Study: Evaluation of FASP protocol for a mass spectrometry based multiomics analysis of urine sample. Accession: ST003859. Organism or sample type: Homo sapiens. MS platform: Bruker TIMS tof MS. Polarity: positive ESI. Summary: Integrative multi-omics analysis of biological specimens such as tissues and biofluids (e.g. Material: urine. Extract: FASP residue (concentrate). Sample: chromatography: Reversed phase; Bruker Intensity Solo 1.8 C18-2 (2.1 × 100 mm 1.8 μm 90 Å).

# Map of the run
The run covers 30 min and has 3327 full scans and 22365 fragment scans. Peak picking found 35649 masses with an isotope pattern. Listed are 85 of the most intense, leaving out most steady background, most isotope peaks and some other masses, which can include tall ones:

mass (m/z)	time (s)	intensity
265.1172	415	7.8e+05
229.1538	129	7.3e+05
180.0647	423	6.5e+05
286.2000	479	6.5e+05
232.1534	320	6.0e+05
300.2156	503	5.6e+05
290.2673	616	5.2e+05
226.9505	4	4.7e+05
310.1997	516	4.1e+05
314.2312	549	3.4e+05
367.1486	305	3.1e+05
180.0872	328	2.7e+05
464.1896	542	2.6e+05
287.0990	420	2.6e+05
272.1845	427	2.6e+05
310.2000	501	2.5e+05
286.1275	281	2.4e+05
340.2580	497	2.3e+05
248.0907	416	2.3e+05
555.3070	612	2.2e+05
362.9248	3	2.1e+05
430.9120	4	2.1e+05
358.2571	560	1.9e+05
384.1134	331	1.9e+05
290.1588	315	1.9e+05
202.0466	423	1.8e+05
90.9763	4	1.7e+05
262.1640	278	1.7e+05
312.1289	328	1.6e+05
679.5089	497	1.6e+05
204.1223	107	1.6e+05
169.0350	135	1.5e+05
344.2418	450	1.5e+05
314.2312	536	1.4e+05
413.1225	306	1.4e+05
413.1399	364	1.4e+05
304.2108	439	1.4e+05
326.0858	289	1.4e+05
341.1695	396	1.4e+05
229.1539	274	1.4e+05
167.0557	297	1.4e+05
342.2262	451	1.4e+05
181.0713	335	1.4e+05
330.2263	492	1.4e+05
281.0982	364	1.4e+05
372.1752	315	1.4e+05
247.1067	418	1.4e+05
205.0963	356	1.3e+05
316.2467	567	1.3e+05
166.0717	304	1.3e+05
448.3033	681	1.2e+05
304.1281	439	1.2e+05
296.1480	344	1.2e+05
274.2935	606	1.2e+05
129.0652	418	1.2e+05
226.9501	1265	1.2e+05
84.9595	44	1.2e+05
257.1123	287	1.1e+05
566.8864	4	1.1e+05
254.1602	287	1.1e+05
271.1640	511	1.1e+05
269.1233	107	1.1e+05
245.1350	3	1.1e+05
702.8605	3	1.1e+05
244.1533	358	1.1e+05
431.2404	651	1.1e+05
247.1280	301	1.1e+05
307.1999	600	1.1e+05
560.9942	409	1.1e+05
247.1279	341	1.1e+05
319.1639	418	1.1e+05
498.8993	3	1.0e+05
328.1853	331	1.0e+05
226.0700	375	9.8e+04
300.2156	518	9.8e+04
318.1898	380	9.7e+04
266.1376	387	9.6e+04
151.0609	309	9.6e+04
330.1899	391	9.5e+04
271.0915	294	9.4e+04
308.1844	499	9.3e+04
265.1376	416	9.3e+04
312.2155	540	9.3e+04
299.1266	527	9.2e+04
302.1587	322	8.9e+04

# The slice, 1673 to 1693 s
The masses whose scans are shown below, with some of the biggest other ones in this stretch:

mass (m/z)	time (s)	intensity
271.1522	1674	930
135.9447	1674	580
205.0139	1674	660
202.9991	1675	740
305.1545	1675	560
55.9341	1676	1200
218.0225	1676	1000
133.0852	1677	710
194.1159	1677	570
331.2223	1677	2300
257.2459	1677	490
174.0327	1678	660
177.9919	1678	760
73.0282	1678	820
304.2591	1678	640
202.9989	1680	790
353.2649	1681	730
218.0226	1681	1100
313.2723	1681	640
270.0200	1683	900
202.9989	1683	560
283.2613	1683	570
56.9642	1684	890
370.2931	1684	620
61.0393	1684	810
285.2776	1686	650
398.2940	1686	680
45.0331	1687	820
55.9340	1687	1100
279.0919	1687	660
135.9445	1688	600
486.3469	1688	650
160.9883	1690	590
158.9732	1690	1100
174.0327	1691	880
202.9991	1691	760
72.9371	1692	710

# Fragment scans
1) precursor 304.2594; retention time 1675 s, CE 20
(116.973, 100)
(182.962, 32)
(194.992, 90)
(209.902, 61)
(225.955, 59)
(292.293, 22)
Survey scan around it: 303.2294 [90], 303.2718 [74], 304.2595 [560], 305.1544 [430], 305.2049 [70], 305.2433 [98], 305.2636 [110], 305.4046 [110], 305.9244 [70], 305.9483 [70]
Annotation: Best ion formula, uncertain: C18H35NNaO+. Another ion of the same compound would help confirm this. Much of the strong signal is not assigned to this ion.

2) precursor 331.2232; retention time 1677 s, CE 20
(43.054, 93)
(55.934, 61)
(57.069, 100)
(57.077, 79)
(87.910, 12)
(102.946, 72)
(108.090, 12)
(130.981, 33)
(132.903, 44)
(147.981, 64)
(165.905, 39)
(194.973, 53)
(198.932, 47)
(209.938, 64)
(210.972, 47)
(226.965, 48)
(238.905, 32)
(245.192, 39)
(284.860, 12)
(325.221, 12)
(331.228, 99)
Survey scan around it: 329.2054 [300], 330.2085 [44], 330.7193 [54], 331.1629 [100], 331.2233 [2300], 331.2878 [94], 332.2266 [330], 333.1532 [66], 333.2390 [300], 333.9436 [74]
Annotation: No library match. Formula: undetermined. Low-mass fragments fit 57.069 C4H9+, 43.054 C3H7+.

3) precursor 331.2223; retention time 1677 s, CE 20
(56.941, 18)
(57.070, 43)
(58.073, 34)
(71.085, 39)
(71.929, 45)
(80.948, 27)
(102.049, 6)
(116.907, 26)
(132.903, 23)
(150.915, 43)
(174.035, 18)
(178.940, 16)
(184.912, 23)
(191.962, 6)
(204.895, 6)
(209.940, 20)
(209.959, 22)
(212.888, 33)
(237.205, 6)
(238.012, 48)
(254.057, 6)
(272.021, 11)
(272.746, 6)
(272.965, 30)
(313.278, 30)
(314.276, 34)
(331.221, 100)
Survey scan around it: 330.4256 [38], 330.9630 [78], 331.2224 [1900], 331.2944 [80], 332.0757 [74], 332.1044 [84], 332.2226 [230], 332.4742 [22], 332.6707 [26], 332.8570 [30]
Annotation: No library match. Formula: undetermined. Low-mass fragments fit 71.085 C5H11+, 57.070 C4H9+.

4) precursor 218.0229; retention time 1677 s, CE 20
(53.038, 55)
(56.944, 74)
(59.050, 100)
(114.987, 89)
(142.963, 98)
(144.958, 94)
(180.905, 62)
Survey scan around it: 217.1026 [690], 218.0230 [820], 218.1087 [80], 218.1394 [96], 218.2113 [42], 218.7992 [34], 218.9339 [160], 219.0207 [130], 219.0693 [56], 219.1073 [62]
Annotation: Likely inorganic or metal-containing ion.

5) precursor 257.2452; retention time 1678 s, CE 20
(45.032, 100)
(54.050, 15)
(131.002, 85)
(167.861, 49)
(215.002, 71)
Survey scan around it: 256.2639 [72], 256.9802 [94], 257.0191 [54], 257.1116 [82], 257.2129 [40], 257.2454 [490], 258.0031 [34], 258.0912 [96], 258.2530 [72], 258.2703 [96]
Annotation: Best ion formula, uncertain: C16H33O2+. This scan alone may not settle the call. Much of the strong signal is not assigned to this ion.

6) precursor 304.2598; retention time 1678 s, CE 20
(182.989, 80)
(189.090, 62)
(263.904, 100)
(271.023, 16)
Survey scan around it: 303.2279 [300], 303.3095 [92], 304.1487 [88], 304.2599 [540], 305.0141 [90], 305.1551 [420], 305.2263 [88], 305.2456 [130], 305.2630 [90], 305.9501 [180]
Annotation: Best ion formula, uncertain: C18H35NNaO+. Another ion of the same compound would help confirm this. Much of the strong signal is not assigned to this ion.

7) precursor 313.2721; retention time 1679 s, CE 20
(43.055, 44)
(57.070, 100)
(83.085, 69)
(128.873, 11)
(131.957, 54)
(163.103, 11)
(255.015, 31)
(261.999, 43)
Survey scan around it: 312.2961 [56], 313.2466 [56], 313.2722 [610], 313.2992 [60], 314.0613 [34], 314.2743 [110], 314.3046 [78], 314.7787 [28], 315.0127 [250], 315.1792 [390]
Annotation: Composition C19H37O3+; not identified further.
Peaks: 43.055 C3H7+; 57.070 C4H9+; 83.085 C6H11+

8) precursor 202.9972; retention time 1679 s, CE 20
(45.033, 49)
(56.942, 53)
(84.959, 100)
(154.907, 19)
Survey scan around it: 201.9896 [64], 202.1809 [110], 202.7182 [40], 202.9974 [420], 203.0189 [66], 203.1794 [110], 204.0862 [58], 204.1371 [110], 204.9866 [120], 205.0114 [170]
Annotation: Likely inorganic or metal-containing ion.

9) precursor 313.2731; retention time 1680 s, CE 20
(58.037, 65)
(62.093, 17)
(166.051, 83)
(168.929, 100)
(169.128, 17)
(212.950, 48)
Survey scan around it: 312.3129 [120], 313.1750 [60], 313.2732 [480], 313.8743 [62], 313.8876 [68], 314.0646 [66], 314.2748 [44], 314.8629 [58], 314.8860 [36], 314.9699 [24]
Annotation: Composition C19H37O3+; not identified further. This scan alone may not settle the call. Much of the strong signal is not assigned to this ion.

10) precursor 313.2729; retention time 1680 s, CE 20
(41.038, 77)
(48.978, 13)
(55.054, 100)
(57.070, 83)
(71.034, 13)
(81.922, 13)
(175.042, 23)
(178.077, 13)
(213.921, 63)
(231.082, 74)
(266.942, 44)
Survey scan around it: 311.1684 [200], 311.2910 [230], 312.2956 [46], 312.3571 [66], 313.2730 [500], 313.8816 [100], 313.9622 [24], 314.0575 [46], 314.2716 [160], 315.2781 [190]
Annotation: Best ion formula, uncertain: C19H37O3+.
Peaks: 41.038 C3H5+; 55.054 C4H7+; 57.070 C4H9+

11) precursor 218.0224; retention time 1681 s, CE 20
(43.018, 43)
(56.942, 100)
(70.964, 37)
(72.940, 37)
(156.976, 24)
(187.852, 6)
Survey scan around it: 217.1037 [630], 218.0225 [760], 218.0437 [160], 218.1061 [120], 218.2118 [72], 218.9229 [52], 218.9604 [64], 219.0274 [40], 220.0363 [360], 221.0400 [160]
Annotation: Likely inorganic or metal-containing ion.

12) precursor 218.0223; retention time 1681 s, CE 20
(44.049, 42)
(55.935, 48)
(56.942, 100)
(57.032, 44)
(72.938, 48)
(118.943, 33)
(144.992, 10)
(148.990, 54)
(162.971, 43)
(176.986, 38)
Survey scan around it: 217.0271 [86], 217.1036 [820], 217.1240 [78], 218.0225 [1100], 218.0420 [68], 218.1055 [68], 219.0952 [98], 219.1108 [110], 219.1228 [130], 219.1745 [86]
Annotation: Likely inorganic or metal-containing ion.

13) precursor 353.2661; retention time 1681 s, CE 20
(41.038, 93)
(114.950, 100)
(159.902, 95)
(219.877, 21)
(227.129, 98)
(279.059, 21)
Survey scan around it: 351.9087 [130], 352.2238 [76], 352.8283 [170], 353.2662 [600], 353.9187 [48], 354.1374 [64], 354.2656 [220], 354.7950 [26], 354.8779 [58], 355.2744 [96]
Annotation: Best ion formula, uncertain: C21H37O4+. Another ion of the same compound would help confirm this. Much of the strong signal is not assigned to this ion.

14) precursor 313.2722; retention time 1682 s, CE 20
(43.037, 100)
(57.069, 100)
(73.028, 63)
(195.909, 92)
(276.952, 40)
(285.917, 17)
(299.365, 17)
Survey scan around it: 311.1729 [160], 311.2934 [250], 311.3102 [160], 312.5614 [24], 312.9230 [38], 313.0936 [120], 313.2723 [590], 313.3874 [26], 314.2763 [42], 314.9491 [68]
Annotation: Best ion formula, uncertain: C19H37O3+. Much of the strong signal is not assigned to this ion.

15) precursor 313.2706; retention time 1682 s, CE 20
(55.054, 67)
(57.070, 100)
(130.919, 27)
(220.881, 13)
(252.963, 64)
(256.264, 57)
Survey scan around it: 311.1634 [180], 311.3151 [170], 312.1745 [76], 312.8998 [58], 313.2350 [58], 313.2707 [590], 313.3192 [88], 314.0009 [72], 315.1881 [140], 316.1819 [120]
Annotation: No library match. Formula: undetermined. Low-mass fragments fit 57.070 C4H9+, 55.054 C4H7+.

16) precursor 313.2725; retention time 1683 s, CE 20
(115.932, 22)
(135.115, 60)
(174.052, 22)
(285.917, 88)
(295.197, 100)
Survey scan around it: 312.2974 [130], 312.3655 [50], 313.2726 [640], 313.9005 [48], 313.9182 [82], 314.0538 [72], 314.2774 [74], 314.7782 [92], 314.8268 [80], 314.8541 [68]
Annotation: Best ion formula, uncertain: C19H37O3+. This scan alone may not settle the call. Much of the strong signal is not assigned to this ion.

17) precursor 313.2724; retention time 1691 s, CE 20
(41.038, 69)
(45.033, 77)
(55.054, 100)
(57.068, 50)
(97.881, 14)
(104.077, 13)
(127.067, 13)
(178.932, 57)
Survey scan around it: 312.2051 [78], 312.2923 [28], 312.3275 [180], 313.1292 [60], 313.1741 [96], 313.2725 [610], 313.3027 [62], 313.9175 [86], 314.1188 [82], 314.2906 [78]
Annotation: Composition C19H37O3+; not identified further.
Peaks: 41.038 C3H5+; 45.033 C2H5O+; 55.054 C4H7+

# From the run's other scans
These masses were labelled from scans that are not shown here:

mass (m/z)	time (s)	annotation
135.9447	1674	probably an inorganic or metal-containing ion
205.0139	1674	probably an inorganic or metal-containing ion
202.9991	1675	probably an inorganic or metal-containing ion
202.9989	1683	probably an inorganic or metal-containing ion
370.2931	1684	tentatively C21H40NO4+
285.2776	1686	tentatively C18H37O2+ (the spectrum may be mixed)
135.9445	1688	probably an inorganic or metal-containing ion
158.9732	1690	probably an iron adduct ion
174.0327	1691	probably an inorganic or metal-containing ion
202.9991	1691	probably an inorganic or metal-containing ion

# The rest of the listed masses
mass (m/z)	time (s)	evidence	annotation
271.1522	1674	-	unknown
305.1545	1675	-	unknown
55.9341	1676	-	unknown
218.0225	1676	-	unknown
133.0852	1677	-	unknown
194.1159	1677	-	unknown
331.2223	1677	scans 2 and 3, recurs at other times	unknown (perhaps background, or a peak's tail)
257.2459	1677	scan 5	tentatively C16H33O2+ (the spectrum may be mixed)
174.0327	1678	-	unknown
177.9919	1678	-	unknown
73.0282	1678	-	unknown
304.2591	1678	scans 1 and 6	tentatively C18H35NNaO+ (the spectrum may be mixed)
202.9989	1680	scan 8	probably an inorganic or metal-containing ion
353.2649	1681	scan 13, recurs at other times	tentatively C21H37O4+ (the spectrum may be mixed) (perhaps background, or a peak's tail)
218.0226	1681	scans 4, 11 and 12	probably an inorganic or metal-containing ion
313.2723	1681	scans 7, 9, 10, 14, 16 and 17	C19H37O3+
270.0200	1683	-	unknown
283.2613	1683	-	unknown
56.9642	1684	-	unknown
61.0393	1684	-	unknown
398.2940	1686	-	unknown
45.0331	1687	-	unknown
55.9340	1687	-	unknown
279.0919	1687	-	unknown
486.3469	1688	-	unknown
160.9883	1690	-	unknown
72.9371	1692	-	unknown